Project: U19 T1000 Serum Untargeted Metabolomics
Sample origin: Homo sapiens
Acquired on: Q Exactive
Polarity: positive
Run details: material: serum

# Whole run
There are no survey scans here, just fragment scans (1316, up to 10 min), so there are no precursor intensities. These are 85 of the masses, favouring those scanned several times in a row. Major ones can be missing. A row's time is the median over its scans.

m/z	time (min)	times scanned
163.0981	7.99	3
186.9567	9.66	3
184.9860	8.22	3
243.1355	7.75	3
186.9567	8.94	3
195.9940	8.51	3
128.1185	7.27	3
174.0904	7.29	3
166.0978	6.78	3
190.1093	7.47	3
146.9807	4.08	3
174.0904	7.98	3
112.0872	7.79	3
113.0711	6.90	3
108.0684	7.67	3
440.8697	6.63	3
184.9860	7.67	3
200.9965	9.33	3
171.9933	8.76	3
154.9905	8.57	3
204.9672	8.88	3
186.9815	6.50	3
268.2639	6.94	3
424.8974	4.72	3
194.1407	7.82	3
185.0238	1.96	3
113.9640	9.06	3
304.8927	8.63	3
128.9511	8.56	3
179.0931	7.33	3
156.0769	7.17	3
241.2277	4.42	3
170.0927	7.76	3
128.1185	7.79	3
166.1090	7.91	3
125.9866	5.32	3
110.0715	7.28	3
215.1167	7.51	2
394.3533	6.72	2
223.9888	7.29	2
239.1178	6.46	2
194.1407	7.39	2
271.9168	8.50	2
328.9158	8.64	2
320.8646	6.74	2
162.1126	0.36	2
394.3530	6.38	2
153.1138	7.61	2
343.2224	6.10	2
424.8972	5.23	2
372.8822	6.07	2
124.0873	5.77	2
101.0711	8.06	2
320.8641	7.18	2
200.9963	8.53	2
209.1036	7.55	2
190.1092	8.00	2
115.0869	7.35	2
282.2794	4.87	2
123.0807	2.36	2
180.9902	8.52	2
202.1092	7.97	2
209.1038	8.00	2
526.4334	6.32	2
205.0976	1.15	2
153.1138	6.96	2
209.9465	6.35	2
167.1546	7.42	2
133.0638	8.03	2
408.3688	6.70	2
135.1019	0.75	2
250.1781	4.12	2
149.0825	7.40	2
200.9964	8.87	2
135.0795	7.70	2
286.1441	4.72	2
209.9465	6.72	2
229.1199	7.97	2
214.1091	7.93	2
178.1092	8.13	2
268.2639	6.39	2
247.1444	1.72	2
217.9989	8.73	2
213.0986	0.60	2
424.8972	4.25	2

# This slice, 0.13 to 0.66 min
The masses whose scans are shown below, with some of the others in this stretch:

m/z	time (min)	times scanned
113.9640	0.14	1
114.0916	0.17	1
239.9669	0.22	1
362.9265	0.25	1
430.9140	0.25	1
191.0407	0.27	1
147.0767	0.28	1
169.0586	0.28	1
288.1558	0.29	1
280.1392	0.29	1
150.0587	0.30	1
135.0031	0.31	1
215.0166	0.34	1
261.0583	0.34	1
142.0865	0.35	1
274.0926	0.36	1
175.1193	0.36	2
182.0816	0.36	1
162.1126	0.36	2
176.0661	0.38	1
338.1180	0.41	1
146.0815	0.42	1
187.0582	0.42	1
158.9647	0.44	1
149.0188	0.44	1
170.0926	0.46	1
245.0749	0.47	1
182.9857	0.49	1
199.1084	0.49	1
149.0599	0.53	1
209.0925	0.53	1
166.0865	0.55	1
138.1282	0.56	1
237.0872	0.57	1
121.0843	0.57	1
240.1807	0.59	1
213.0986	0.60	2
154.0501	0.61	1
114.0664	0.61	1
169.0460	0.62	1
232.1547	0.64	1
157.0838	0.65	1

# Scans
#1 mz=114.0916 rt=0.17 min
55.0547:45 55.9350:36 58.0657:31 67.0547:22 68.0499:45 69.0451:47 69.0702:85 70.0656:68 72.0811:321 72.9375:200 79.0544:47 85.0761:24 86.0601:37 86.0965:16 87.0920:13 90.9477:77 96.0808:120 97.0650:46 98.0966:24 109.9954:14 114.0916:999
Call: Ion C6H12NO+, likely [M+H]+ of C6H11NO; structure open. Confidence 0.78.
Peaks: 114.0916 C6H12NO+ precursor | 97.0650 C6H9O+ | 96.0808 C6H10N+ | 86.0965 C5H12N+ | 86.0601 C4H8NO+ | 79.0544 C6H7+ | 72.0811 C4H10N+ | 70.0656 C4H8N+ | 69.0702 C5H9+ | 68.0499 C4H6N+ | 67.0547 C5H7+ | 58.0657 C3H8N+ | 55.0547 C4H7+
Possible structures for C6H11NO [M+H]+ (probability): 25% Caprolactam, OC1=NCCCCC1 | 5% 3-iminohexan-2-one, CCCC(=N)C(C)=O | 70% other

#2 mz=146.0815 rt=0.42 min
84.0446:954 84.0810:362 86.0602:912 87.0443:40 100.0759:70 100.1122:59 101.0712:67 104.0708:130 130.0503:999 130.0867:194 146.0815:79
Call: [M+H]+ of C6H11NO3, probably 4-acetamidobutanoate, CC(=O)NCCCC(=O)O. Confidence 0.83. Class: Carboxylic acids and derivatives.
Peaks: 146.0815 C6H12NO3+ precursor | 130.0503 C5H8NO3+ | 104.0708 C4H10NO2+ | 100.0759 C5H10NO+ | 87.0443 C4H7O2+ (*CCCC(=O)O) | 86.0602 C4H8NO+ (*CCNC(C)=O) | 84.0810 C5H10N+ | 84.0446 C4H6NO+
Possible structures for C6H11NO3 [M+H]+ (probability): 83% 4-acetamidobutanoate, CC(=O)NCCCC(=O)O | 17% other

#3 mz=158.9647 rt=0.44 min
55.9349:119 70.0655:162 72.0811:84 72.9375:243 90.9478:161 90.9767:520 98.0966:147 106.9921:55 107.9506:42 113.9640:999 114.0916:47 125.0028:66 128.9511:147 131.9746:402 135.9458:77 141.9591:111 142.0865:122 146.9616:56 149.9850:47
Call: Likely salt cluster ion. Confidence 0.80.

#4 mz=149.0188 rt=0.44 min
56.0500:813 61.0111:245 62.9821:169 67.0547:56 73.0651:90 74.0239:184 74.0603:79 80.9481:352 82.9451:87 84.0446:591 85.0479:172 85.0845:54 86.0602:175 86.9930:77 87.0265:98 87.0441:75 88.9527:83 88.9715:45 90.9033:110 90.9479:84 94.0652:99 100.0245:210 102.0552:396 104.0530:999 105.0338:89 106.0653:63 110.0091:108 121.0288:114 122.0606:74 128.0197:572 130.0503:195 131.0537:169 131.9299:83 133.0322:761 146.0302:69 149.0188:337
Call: Fragments with one fitting formula: 74.0239 C2H4NO2+. No confident formula. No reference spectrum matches.

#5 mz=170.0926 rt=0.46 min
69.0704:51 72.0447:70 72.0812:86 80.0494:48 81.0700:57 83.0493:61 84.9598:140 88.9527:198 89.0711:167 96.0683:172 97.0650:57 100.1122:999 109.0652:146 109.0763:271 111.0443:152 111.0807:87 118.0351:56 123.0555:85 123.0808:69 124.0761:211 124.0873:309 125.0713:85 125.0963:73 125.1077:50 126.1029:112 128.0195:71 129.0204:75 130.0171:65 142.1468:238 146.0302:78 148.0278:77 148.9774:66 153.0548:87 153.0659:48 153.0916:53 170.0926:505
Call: The ion is C7H12N3O2+.

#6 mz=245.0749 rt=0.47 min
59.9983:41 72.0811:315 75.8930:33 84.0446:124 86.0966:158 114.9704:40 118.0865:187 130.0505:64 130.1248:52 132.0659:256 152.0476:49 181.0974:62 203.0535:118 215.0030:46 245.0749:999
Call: Ion C7H14N2NaO6+, likely [M+Na]+ of C7H14N2O6; structure open. This ion alone may not settle the call. Confidence 0.81.
Peaks: 245.0749 C7H14N2NaO6+ precursor | 203.0535 C6H12NaO6+ | 132.0659 C5H10NO3+ | 130.0505 C5H8NO3+ | 118.0865 C5H12NO2+ | 86.0966 C5H12N+ | 84.0446 C4H6NO+ | 72.0811 C4H10N+

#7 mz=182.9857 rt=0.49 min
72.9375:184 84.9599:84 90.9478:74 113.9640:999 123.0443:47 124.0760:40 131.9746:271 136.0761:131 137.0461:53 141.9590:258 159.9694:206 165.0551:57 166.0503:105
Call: Likely inorganic or metal-containing ion. Confidence 0.80.

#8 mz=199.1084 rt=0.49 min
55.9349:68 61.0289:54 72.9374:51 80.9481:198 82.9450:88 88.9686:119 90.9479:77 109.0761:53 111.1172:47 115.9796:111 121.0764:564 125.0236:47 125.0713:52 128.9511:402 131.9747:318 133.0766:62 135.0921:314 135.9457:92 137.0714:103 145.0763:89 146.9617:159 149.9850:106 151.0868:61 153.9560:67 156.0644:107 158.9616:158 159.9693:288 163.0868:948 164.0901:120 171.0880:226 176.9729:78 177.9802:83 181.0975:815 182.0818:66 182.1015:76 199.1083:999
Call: Ion C9H15N2O3+, likely [M+H]+ of C9H14N2O3; structure open. Confidence 0.88.
Peaks: 199.1083 C9H15N2O3+ precursor | 182.0818 C9H12NO3+ | 181.0975 C9H13N2O2+ | 163.0868 C9H11N2O+ | 151.0868 C8H11N2O+ | 145.0763 C9H9N2+ | 137.0714 C7H9N2O+ | 135.0921 C8H11N2+ | 133.0766 C8H9N2+ | 125.0713 C6H9N2O+ | 125.0236 C6H5O3+ | 121.0764 C7H9N2+ | 111.1172 C8H15+ | 109.0761 C6H9N2+ | 61.0289 C2H5O2+
Possible structures for C9H14N2O3 [M+H]+ (probability): 25% 2-Methyl-3-(2',3',4'-trihydroxybutyl)pyrazine, Cc1nccnc1CC(O)C(O)CO | 17% 4-(6-methylpyrazin-2-yl)butane-1,2,3-triol, Cc1cncc(CC(O)C(O)CO)n1 | 58% other

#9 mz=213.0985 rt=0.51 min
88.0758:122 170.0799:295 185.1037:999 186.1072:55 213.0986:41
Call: Tentatively CN(C=O)c1c(N)n(C)c(=O)n(C)c1=O (C8H12N4O3, [M+H]+). Confidence 0.70. Class: Diazines.
Peaks: 213.0986 C8H13N4O3+ precursor | 185.1037 C7H13N4O2+ | 170.0799 C6H10N4O2+• | 88.0758 C4H10NO+
Possible structures for C8H12N4O3 [M+H]+ (probability): 70% CN(C=O)c1c(N)n(C)c(=O)n(C)c1=O | 30% other

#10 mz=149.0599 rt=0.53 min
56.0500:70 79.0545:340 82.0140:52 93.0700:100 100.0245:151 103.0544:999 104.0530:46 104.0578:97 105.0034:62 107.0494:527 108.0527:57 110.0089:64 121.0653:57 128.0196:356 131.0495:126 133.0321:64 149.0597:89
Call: Ion C9H9O2+, likely [M+H]+ of C9H8O2; structure open. Confidence 0.81.
Peaks: 149.0597 C9H9O2+ precursor | 131.0495 C9H7O+ | 121.0653 C8H9O+ | 107.0494 C7H7O+ | 103.0544 C8H7+ | 93.0700 C7H9+ | 79.0545 C6H7+
Possible structures (probability): 16% O=C(O)CC(O)c1ccccc1 as [M+H-H2O]+ | 3% 3-Isochromanone, O=C1Cc2ccccc2CO1 as [M+H]+ | 81% other

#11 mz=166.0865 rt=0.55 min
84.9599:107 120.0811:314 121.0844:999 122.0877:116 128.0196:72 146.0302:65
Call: The ion is C9H12NO2+. Some main peaks are unassigned, so the spectrum may be mixed.

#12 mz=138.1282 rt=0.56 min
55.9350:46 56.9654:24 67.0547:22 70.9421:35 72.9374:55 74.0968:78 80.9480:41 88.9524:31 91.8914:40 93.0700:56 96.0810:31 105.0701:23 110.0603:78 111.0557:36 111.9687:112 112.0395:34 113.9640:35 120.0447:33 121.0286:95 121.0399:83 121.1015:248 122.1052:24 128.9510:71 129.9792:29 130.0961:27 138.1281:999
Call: Best ion formula, uncertain: C9H16N+.

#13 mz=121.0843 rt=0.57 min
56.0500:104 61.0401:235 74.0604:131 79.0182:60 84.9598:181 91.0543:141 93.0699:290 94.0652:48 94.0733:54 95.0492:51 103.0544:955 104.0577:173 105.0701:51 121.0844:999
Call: The ion is C8H10N+. The selected precursor is its M+1 isotope peak. Confidence 0.98.

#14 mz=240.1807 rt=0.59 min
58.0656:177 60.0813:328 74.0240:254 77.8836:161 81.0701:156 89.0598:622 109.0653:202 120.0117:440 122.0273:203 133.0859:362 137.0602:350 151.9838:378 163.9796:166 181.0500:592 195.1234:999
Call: Best ion formula, uncertain: C10H26NO5+. Confidence 0.50.
Peaks: 195.1234 C8H19O5+ | 109.0653 C7H9O+ | 89.0598 C4H9O2+ | 81.0701 C6H9+

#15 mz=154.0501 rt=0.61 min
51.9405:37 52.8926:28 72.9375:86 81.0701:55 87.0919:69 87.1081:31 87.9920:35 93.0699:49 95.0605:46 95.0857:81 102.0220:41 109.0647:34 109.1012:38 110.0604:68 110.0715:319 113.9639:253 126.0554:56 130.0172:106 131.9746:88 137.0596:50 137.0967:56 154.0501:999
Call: Best ion formula, uncertain: C7H8NO3+. The call may need more than this one scan.

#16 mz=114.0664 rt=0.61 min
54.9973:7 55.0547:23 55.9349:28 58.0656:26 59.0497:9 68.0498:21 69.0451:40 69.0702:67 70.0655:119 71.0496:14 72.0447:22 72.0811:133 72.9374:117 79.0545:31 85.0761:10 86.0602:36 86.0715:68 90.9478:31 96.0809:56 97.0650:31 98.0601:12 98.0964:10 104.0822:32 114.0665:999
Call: Best ion formula, uncertain: C4H8N3O+.

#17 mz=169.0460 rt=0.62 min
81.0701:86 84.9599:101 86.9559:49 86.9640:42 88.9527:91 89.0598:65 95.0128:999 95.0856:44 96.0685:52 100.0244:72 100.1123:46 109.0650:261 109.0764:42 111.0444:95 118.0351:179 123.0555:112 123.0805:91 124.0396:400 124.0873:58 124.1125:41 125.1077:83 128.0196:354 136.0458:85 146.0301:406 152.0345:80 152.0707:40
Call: Fragments with one fitting formula: 89.0598 C4H9O2+. No confident formula. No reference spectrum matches.

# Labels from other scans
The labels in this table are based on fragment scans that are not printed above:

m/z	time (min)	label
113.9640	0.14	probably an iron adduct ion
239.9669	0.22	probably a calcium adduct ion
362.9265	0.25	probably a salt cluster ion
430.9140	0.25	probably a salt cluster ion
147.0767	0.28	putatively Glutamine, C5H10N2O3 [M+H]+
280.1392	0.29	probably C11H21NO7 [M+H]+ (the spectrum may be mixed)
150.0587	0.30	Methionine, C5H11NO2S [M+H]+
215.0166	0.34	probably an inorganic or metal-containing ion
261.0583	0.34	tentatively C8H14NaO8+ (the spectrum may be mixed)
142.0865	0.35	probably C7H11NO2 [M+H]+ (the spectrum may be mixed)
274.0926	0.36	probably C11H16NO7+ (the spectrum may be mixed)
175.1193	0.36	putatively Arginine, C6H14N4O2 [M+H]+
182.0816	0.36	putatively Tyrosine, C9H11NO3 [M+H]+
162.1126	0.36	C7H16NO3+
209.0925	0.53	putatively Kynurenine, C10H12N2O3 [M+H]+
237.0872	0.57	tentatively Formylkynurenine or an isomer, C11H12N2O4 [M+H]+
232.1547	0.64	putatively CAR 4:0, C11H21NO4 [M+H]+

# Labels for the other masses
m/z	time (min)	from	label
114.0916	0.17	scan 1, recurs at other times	probably C6H11NO [M+H]+ (perhaps background, or a peak's tail)
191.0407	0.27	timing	probably [M+2Na-H]+ of the molecule that gives 147.0767 (putatively Glutamine)
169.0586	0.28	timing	probably [M+Na]+ of the molecule that gives 147.0767 (putatively Glutamine)
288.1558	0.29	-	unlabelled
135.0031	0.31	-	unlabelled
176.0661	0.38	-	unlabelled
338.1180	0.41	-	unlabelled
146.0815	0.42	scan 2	likely 4-acetamidobutanoate, C6H11NO3 [M+H]+
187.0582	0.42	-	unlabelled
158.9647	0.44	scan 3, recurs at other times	probably a salt cluster ion (perhaps background, or a peak's tail)
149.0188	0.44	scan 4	unlabelled
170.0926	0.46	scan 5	probably C7H12N3O2+
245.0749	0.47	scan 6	probably C7H14N2O6 [M+Na]+
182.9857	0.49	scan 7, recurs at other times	probably an inorganic or metal-containing ion (perhaps background, or a peak's tail)
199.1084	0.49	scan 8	probably C9H14N2O3 [M+H]+
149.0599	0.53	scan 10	probably C9H8O2 [M+H]+
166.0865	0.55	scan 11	probably C9H12NO2+ (the spectrum may be mixed)
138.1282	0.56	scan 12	tentatively C9H16N+
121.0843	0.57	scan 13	perhaps an isotope peak of C8H10N+
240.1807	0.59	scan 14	tentatively C10H26NO5+
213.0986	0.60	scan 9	tentatively CN(C=O)c1c(N)n(C)c(=O)n(C)c1=O, C8H12N4O3 [M+H]+
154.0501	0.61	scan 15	tentatively C7H8NO3+
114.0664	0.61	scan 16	tentatively C4H8N3O+
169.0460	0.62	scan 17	unlabelled
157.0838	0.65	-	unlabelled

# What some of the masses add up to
- At 0.28 min, 3 masses probably come from one molecule, putatively Glutamine (C5H10N2O3): 147.0767 [M+H]+, 169.0586 [M+Na]+ and 191.0407 [M+2Na-H]+.